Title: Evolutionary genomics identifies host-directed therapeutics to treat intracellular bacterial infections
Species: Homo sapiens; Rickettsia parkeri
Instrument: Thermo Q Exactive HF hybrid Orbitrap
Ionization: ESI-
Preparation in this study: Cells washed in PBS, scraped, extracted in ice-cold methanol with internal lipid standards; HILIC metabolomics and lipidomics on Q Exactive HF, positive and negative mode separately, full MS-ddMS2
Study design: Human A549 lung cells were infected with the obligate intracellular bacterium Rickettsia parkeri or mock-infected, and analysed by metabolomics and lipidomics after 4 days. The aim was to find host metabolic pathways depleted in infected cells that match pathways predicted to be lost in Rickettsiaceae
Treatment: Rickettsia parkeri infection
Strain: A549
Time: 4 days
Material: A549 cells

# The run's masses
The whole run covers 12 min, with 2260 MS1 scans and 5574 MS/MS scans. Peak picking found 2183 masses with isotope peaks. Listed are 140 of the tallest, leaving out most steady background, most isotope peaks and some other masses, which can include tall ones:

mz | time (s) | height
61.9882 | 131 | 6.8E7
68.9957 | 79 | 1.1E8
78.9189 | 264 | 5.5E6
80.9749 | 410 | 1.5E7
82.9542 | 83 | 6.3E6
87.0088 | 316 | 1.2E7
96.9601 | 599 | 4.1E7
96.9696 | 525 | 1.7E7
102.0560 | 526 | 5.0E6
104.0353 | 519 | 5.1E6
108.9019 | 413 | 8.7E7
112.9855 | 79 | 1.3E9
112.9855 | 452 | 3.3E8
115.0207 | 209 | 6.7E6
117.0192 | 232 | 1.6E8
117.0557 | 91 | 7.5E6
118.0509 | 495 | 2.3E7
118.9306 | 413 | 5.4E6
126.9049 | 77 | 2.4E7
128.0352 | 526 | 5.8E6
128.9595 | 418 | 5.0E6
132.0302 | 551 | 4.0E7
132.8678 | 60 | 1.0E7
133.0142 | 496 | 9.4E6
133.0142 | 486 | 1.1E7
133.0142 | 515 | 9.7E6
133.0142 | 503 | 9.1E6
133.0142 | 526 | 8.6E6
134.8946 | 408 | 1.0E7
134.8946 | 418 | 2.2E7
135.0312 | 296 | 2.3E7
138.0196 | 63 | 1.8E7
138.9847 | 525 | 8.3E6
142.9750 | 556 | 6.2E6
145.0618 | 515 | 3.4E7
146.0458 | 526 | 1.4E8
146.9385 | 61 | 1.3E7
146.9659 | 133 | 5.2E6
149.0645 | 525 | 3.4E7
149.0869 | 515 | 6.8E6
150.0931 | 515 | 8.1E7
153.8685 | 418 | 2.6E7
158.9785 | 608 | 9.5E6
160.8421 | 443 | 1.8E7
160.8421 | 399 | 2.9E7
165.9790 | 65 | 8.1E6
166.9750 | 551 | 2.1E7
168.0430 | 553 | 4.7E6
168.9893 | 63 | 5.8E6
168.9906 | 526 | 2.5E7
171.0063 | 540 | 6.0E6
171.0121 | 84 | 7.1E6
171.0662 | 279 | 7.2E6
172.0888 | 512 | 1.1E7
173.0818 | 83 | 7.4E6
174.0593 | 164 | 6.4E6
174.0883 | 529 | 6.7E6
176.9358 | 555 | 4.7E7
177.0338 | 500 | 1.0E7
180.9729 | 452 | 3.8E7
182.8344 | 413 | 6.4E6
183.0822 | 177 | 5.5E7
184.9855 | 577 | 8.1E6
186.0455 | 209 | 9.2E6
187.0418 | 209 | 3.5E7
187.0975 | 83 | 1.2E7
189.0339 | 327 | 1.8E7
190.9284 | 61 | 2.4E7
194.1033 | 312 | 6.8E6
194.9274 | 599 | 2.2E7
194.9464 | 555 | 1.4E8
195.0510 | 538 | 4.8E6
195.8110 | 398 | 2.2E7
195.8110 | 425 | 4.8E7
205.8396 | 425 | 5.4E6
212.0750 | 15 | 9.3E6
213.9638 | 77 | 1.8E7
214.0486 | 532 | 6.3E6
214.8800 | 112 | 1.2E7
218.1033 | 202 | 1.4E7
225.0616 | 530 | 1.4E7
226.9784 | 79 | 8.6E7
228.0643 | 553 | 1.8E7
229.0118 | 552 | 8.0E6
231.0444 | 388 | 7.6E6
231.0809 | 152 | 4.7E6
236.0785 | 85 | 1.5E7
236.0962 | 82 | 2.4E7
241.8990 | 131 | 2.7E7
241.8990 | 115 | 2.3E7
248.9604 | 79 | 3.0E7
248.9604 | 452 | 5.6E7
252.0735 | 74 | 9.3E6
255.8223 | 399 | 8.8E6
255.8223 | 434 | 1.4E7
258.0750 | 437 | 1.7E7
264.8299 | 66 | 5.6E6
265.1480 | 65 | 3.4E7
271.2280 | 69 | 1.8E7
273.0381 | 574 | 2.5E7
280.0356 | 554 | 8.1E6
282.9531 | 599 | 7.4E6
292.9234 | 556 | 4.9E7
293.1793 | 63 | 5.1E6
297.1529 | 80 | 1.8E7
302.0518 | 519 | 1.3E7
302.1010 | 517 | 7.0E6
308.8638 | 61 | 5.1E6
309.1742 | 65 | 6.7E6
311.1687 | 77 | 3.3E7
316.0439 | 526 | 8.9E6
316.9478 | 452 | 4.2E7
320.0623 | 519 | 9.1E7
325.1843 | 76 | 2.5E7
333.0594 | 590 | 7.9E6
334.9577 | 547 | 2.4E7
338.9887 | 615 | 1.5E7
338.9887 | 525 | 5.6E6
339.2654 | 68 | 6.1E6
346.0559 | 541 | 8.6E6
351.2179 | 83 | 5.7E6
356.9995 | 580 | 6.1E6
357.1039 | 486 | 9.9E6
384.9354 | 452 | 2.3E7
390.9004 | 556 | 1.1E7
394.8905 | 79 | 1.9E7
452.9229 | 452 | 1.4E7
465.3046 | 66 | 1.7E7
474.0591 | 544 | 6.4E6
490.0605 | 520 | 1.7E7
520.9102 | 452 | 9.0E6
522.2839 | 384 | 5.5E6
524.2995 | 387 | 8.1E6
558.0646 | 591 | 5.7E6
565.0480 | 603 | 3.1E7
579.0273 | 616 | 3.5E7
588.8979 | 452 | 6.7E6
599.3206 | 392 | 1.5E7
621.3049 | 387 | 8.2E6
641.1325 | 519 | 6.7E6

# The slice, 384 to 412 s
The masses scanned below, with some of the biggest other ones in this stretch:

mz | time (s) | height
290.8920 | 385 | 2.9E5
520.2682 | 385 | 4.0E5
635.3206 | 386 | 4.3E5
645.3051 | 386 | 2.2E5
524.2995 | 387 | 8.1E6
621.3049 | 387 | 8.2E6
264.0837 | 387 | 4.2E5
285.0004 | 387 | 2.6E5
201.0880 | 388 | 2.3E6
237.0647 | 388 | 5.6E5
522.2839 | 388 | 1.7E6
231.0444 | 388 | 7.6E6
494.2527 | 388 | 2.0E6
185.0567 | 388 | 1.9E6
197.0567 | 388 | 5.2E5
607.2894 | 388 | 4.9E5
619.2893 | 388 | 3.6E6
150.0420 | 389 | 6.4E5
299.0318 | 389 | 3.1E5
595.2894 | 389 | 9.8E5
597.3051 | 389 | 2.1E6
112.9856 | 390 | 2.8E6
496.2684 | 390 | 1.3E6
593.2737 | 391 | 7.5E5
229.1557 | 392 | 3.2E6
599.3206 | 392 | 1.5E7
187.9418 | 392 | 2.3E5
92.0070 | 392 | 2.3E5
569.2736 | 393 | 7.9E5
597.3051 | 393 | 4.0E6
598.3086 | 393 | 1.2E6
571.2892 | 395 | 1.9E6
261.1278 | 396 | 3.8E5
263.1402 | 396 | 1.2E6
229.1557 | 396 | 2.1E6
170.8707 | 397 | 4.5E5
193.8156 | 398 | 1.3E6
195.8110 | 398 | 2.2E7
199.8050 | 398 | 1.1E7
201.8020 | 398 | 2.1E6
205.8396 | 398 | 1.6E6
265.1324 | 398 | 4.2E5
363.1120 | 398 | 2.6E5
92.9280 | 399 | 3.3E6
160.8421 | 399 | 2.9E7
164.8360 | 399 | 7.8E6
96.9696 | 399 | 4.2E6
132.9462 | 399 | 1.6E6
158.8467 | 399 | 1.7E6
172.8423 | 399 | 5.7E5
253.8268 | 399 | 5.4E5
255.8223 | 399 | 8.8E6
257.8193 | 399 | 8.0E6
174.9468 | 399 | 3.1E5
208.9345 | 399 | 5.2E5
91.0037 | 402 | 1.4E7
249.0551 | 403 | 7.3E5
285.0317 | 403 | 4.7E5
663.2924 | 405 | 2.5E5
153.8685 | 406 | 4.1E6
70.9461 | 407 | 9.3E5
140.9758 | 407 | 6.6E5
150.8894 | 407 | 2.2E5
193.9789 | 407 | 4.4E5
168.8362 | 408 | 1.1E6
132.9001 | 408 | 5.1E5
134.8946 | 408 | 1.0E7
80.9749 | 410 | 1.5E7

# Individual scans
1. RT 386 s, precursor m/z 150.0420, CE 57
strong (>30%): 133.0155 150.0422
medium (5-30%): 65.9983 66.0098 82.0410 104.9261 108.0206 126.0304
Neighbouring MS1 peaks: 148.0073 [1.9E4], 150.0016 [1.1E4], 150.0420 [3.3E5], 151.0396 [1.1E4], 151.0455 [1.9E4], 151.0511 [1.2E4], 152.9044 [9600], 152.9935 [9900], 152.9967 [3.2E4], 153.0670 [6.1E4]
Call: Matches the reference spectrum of guanine. Formula C5H5N5O, ion [M-H]-, structure n1c(N)[nH]c(=O)c2[nH]cnc12. Compound class: Organoheterocyclic compounds > Imidazopyrimidines.
Annotated peaks:
150.0422 C5H4N5O- precursor
108.0206 C4H2N3O- (loss of CH2N2)
82.0410 C3H4N3- (loss of C2N2O)

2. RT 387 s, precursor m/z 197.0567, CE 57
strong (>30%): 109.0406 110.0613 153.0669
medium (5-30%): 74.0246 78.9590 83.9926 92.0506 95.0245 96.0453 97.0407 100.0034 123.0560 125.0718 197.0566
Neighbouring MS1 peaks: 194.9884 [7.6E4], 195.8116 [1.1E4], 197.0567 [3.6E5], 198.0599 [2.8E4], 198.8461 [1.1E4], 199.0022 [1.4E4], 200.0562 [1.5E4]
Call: Ion formula C8H9N2O4-; adduct and structure open.
Annotated peaks:
197.0566 C8H9N2O4- precursor
153.0669 C7H9N2O2- (loss of CO2)
125.0718 C6H9N2O- (loss of C2O3)
123.0560 C6H7N2O- (loss of C2H2O3)
110.0613 C6H8NO- (loss of C2HNO3)
109.0406 C5H5N2O- (loss of C3H4O3)
100.0034 C3H2NO3- (loss of C5H7NO)
97.0407 C4H5N2O- (loss of C4H4O3)
96.0453 C5H6NO- (loss of C3H3NO3)
95.0245 C4H3N2O- (loss of C4H6O3)
92.0506 C6H6N- (loss of C2H3NO4)
74.0246 C2H4NO2- (loss of C6H5NO2)

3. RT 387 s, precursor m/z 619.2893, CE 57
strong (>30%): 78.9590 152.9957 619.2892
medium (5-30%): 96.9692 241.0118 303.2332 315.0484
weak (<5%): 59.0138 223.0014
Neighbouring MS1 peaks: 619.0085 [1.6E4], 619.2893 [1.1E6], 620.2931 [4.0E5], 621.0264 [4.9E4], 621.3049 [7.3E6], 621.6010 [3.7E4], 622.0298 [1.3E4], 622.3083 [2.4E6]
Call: Lipid: LPI 20:4 (C29H49O12P, [M-H]-). The chain is known only by its carbons and double bonds.
Annotated peaks:
619.2892 C29H48O12P- precursor
315.0484 C9H16O10P-
303.2332 C20H31O2-
241.0118 C6H10O8P-
223.0014 C6H8O7P-
152.9957 C3H6O5P-
96.9692 H2O4P-
78.9590 O3P-

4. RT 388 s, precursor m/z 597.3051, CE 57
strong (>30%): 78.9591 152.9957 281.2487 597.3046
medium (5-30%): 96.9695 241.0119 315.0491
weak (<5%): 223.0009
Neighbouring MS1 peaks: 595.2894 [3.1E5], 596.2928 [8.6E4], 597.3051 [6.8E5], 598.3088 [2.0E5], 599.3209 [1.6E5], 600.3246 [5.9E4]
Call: Level 3: LPI 18:1 | C27H51O12P | [M-H]-.
Annotated peaks:
597.3046 C27H50O12P- precursor
315.0491 C9H16O10P-
281.2487 C18H33O2-
241.0119 C6H10O8P-
152.9957 C3H6O5P-
96.9695 H2O4P-
78.9591 O3P-

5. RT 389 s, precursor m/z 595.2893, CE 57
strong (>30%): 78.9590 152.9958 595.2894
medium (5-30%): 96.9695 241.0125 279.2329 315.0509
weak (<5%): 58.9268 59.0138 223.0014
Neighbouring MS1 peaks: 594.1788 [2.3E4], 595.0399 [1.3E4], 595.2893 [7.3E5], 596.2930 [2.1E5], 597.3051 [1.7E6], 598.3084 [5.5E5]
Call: Level 3: LPI 18:2 | C27H49O12P | [M-H]-.
Annotated peaks:
595.2894 C27H48O12P- precursor
315.0509 C16H11O7-
279.2329 C18H31O2-
241.0125 C6H10O8P-
223.0014 C6H8O7P-
152.9958 C3H6O5P-
96.9695 H2O4P-
78.9590 O3P-

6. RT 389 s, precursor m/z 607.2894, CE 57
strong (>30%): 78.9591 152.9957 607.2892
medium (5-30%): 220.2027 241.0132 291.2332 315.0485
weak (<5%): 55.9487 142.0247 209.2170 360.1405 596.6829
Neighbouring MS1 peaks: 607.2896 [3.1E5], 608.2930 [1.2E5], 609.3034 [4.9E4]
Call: [M-H]- of LPI 19:3, C28H49O12P (rule-based lipid annotation). Double-bond position and branching are not determined.
Annotated peaks:
607.2892 C28H48O12P- precursor
315.0485 C9H16O10P-
291.2332 C19H31O2-
152.9957 C3H6O5P-
78.9591 O3P-

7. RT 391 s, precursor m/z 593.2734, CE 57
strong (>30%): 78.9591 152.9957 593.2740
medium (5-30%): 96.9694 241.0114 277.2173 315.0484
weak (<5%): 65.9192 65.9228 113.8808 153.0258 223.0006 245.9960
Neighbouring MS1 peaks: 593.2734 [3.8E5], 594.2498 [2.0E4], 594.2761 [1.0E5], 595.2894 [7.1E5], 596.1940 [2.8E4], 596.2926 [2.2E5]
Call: [M-H]- of LPI 18:3, C27H47O12P (rule-based lipid annotation).
Annotated peaks:
593.2740 C27H46O12P- precursor
315.0484 C9H16O10P-
277.2173 C18H29O2-
241.0114 C6H10O8P-
223.0006 C6H8O7P-
152.9957 C3H6O5P-
96.9694 H2O4P-
78.9591 O3P-

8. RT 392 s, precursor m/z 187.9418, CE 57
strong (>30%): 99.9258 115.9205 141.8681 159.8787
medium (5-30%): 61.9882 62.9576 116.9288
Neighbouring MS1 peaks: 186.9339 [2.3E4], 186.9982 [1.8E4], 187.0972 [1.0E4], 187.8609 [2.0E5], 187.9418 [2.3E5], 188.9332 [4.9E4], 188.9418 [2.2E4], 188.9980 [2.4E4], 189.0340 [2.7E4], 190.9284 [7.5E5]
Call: Reads as inorganic or metal-containing ion.

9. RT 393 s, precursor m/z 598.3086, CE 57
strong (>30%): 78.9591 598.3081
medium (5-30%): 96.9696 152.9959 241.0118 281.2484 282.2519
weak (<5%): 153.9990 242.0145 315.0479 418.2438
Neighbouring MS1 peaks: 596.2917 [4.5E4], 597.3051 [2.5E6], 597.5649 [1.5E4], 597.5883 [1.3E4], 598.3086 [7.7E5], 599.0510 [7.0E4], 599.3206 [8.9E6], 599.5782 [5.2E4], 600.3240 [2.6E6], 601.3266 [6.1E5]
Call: [M-H]- of LPI 18:1, C27H51O12P. What was isolated is the M+1 isotope of that ion.

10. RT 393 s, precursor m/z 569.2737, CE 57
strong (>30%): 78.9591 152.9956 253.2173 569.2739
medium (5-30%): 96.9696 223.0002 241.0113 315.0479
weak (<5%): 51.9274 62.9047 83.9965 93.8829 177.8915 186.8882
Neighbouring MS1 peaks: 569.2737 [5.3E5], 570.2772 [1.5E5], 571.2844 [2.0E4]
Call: Fragments are those of a lysophosphatidylinositol. Mass fits LPI 16:1, C25H47O12P, as [M-H]-. The chain is known only by its carbons and double bonds.
Annotated peaks:
569.2739 C25H46O12P- precursor
315.0479 C9H16O10P-
253.2173 C16H29O2-
241.0113 C6H10O8P-
223.0002 C6H8O7P-
152.9956 C3H6O5P-
96.9696 H2O4P-
78.9591 O3P-

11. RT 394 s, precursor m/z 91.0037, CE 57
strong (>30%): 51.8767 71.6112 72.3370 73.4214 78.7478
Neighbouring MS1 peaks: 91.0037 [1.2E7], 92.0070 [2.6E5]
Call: Ion formula probably C2H3O4-. A better scan would help confirm this. Some main peaks are unassigned, so the spectrum may be mixed.

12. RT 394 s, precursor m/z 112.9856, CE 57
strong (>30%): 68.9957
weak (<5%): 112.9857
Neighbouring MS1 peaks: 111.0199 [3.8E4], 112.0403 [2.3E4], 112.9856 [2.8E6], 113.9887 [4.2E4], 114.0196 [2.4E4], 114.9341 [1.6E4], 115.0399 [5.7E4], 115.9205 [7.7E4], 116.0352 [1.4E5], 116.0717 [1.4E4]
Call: Likely formula C2HF3O2 ([M-H]-, ion C2F3O2-). Class: Carboxylic acids and derivatives. A better scan would help confirm this.
Possible structures for C2HF3O2 [M-H]- (probability):
Trifluoroacetic acid, O=C(O)C(F)(F)F: 49%
2,2-difluoro-2-hydroxyacetyl fluoride, O=C(F)C(O)(F)F: 8%
difluoromethyl carbonofluoridate, O=C(F)OC(F)F: 4%
something else: 39%
Annotated peaks:
112.9857 C2F3O2- precursor
68.9957 CF3- (loss of CO2)

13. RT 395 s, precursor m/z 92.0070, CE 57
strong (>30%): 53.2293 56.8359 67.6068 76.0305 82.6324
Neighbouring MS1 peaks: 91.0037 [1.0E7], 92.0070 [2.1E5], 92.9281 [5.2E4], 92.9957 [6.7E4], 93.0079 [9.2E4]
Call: Ion formula probably C2H3O4-. What was isolated is the M+1 isotope of that ion.

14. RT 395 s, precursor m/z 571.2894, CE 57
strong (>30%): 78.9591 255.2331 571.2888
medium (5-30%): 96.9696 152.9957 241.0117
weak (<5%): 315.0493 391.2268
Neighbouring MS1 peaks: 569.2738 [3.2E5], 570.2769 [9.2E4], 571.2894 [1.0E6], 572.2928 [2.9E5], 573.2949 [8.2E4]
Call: lysophosphatidylinositol; LPI 16:0; C25H49O12P; [M-H]-.
Annotated peaks:
571.2888 C25H48O12P- precursor
255.2331 C16H31O2-
241.0117 C6H10O8P-
152.9957 C3H6O5P-
96.9696 H2O4P-
78.9591 O3P-

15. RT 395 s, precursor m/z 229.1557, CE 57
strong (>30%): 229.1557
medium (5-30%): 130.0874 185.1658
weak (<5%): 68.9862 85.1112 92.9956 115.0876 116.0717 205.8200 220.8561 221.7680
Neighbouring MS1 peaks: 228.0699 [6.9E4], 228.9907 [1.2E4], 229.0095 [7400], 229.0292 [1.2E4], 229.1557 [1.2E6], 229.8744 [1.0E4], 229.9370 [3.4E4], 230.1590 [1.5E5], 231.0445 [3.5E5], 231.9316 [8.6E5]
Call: Likely formula C11H22N2O3 ([M-H]-, ion C11H21N2O3-). Class: Carboxylic acids and derivatives.
Possible structures for C11H22N2O3 [M-H]- (probability):
Valylleucine, CC(C)CC(NC(=O)C(N)C(C)C)C(=O)O: 24%
ValylIsoleucine, CCC(C)C(NC(=O)C(N)C(C)C)C(=O)O: 15%
Leucylvaline, CC(C)CC(N)C(=O)NC(C(=O)O)C(C)C: 3%
something else: 58%
Annotated peaks:
229.1557 C11H21N2O3- precursor
185.1658 C10H21N2O- (loss of CO2)
130.0874 C6H12NO2- (loss of C5H9NO)
116.0717 C5H10NO2- (loss of C6H11NO)
115.0876 C5H11N2O- (loss of C6H10O2)

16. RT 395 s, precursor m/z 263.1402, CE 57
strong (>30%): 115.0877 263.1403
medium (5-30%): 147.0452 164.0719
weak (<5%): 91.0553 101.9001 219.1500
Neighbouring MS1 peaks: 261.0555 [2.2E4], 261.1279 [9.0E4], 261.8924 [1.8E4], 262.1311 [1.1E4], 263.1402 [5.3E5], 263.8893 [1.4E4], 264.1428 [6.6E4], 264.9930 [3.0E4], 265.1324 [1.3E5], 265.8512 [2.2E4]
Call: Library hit: Valylphenylalanine; C14H20N2O3; [M-H]-; CC(C)C(N)C(=O)NC(Cc1ccccc1)C(=O)O. Class: Organic acids and derivatives > Carboxylic acids and derivatives.
Annotated peaks:
263.1403 C14H19N2O3- precursor
219.1500 C13H19N2O- (loss of CO2)
164.0719 C9H10NO2- from *NC(Cc1ccccc1)C(=O)O
147.0452 C9H7O2- from *C(Cc1ccccc1)C(=O)O
115.0877 C5H11N2O- from *NC(=O)C(N)C(C)C
91.0553 C7H7- from *Cc1ccccc1

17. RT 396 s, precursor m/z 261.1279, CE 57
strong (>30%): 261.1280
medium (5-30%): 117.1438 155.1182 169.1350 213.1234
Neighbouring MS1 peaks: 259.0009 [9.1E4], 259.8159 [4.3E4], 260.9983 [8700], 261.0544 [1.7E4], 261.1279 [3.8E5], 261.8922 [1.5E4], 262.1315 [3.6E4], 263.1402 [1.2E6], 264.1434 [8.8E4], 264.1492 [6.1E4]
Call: Ion formula C11H21N2O3S-; adduct and structure open.

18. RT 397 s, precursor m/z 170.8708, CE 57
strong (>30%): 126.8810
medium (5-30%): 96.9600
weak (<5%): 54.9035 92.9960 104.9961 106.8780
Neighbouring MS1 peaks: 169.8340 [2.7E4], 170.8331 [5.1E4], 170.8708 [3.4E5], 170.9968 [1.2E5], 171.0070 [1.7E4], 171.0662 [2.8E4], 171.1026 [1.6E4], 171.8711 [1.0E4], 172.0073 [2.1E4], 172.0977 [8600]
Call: Reads as inorganic or metal-containing ion. A better scan would help confirm this.

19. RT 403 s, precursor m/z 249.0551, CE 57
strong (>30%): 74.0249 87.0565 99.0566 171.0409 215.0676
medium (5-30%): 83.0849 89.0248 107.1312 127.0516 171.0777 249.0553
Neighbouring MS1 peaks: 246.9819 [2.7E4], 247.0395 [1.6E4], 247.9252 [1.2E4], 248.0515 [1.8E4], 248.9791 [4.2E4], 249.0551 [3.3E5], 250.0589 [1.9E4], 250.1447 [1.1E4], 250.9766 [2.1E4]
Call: Ion formula C8H13N2O5S-; adduct and structure open. Class: Carboxylic acids and derivatives.
Annotated peaks:
249.0553 C8H13N2O5S- precursor
215.0676 C8H11N2O5- (loss of H2S)
171.0777 C7H11N2O3- (loss of CH2O2S)
171.0409 C6H7N2O4- (loss of C2H6OS)
127.0516 C5H7N2O2- (loss of C3H6O3S)
99.0566 C4H7N2O- (loss of C4H6O4S)
89.0248 C3H5O3- (loss of C5H8N2O2S)
87.0565 C3H7N2O- (loss of C5H6O4S)
74.0249 C2H4NO2- (loss of C6H9NO3S)

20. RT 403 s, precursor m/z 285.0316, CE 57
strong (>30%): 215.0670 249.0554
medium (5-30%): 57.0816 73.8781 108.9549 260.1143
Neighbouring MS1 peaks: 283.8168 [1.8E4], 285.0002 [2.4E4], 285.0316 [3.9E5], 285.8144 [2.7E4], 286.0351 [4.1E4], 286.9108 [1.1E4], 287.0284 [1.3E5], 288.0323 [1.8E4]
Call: Likely formula C8H14N2O5S ([M+Cl]-, ion C8H14ClN2O5S-). Class: Carboxylic acids and derivatives. Another ion of the same compound would help confirm this.
Annotated peaks:
249.0554 C8H13N2O5S- (loss of HCl)
215.0670 C8H11N2O5-

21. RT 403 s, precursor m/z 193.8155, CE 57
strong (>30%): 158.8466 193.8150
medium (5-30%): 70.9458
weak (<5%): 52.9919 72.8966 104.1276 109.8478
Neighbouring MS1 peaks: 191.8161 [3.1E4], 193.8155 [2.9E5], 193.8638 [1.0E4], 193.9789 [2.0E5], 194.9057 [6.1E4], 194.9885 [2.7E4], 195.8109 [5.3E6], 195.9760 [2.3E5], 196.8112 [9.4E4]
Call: Reads as inorganic or metal-containing ion.

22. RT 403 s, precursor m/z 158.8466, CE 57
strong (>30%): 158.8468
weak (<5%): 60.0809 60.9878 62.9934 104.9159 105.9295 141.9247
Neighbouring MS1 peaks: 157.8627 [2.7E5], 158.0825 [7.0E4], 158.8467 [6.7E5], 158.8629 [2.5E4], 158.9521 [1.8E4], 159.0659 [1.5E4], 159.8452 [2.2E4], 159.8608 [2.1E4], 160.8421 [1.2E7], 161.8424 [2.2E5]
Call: Reads as inorganic or metal-containing ion.

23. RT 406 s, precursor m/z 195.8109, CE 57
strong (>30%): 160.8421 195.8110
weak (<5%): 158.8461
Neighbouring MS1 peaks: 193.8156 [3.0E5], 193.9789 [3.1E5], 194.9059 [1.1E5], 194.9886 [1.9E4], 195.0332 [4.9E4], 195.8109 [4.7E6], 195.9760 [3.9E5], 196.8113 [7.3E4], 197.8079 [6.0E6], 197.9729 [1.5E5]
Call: Reads as inorganic or metal-containing ion. A better scan would help confirm this.

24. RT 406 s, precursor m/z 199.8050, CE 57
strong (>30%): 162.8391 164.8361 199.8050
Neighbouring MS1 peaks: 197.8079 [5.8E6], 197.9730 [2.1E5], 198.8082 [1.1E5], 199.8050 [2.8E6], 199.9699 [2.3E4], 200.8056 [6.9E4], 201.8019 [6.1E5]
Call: Reads as inorganic or metal-containing ion. A better scan would help confirm this.

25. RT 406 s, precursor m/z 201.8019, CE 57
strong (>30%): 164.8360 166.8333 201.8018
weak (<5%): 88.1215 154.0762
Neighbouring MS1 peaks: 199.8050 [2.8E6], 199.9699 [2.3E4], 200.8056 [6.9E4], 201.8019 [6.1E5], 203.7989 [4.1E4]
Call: Reads as inorganic or metal-containing ion.

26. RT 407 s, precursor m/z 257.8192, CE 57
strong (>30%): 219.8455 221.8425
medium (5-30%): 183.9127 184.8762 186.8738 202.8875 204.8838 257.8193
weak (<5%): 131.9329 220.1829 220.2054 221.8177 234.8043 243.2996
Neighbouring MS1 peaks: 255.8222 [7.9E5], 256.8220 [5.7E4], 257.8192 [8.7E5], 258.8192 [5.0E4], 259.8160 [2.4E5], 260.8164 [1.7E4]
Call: Reads as inorganic or metal-containing ion.

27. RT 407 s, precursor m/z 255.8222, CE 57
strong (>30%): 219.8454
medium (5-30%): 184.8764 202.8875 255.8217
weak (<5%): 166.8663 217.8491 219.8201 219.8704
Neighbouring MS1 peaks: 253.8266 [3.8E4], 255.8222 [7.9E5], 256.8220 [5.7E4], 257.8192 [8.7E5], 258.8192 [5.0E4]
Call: Reads as inorganic or metal-containing ion.

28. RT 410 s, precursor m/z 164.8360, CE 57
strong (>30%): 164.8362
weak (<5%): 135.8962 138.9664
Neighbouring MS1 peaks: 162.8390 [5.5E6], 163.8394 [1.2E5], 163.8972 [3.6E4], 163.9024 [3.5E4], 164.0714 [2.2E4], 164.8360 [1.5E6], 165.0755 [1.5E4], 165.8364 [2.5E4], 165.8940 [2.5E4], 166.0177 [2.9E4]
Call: Reads as inorganic or metal-containing ion. A better scan would help confirm this.

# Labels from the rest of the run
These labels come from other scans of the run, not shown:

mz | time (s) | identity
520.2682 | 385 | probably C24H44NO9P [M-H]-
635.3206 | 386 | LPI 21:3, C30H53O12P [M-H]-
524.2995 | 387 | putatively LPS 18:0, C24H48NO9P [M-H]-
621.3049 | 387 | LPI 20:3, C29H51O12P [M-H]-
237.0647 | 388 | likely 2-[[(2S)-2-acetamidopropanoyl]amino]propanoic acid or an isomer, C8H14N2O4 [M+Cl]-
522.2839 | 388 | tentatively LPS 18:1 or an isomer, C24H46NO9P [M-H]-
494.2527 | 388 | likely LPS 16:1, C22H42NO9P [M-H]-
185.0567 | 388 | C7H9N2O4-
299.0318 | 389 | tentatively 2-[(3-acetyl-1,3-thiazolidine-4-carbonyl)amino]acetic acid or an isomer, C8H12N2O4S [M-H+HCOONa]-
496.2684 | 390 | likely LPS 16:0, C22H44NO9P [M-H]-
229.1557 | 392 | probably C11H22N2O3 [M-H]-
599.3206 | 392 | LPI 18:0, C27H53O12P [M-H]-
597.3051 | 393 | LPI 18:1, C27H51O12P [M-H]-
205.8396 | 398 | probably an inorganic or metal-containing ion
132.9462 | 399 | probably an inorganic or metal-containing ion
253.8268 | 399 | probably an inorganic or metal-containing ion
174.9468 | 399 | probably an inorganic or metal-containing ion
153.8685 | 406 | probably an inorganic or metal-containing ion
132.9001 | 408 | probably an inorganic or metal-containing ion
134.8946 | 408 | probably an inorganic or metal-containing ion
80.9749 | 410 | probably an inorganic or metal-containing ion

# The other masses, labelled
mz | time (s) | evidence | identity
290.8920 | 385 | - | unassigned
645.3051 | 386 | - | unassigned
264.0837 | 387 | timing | probably [M+NO3]- of the molecule that gives 237.0647 (C8H14N2O4)
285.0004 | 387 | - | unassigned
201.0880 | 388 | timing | probably [M-H]- of the molecule that gives 237.0647 (C8H14N2O4)
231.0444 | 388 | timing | probably [M-H]- of the molecule that gives 299.0318 (C8H12N2O4S)
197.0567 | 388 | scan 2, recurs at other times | C8H9N2O4- (perhaps background, or a peak's tail)
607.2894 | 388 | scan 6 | LPI 19:3, C28H49O12P [M-H]-
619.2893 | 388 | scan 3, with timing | LPI 20:4, C29H49O12P [M-H]-, though it may just be [M+Na-2H]- of the molecule that gives 597.3051 (LPI 18:1)
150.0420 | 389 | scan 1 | putatively guanine, C5H5N5O [M-H]-
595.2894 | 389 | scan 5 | LPI 18:2, C27H49O12P [M-H]-
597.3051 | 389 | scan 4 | LPI 18:1, C27H51O12P [M-H]-
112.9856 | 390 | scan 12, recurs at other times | probably C2HF3O2 [M-H]- (perhaps background, or a peak's tail)
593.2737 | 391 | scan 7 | LPI 18:3, C27H47O12P [M-H]-
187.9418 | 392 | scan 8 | probably an inorganic or metal-containing ion
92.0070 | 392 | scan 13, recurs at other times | perhaps an isotope peak of C2H3O4- (perhaps background, or a peak's tail)
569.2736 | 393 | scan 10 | LPI 16:1, C25H47O12P [M-H]-
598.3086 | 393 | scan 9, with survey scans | probably an isotope peak of 597.3051
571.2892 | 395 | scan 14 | LPI 16:0, C25H49O12P [M-H]-
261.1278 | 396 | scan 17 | probably C11H21N2O3S-
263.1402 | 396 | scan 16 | putatively Valylphenylalanine, C14H20N2O3 [M-H]-
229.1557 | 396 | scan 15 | probably C11H22N2O3 [M-H]-
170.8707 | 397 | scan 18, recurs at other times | probably an inorganic or metal-containing ion (perhaps background, or a peak's tail)
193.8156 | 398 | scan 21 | probably an inorganic or metal-containing ion
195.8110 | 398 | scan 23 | probably an inorganic or metal-containing ion
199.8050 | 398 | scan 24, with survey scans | probably an isotope peak of 197.8080
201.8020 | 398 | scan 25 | probably an inorganic or metal-containing ion
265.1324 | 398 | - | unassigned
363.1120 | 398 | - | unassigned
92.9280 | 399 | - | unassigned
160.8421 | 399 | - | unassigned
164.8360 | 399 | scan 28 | probably an inorganic or metal-containing ion
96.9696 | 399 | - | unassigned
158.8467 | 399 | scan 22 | probably an inorganic or metal-containing ion
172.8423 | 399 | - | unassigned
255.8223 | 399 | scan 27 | probably an inorganic or metal-containing ion
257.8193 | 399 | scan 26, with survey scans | probably an isotope peak of 255.8223
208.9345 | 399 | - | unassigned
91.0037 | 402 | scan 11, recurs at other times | tentatively C2H3O4- (the spectrum may be mixed) (perhaps background, or a peak's tail)
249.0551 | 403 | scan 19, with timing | probably [M-H]- of the molecule that gives 285.0317 (C8H14N2O5S)
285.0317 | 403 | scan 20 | probably C8H14N2O5S [M+Cl]-
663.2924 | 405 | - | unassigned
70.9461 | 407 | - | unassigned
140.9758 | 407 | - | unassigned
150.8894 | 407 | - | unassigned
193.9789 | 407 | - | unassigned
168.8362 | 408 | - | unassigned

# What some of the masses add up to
- At 388 s, 3 masses probably come from one molecule, likely 2-[[(2S)-2-acetamidopropanoyl]amino]propanoic acid or an isomer (C8H14N2O4): 237.0647 [M+Cl]-, 201.0880 [M-H]- and 264.0837 [M+NO3]-.
- At 389 s, 2 masses probably come from one molecule, tentatively 2-[(3-acetyl-1,3-thiazolidine-4-carbonyl)amino]acetic acid or an isomer (C8H12N2O4S): 299.0318 [M-H+HCOONa]- and 231.0444 [M-H]-.
- At 403 s, 2 masses probably come from one molecule, C8H14N2O5S: 285.0317 [M+Cl]- and 249.0551 [M-H]-.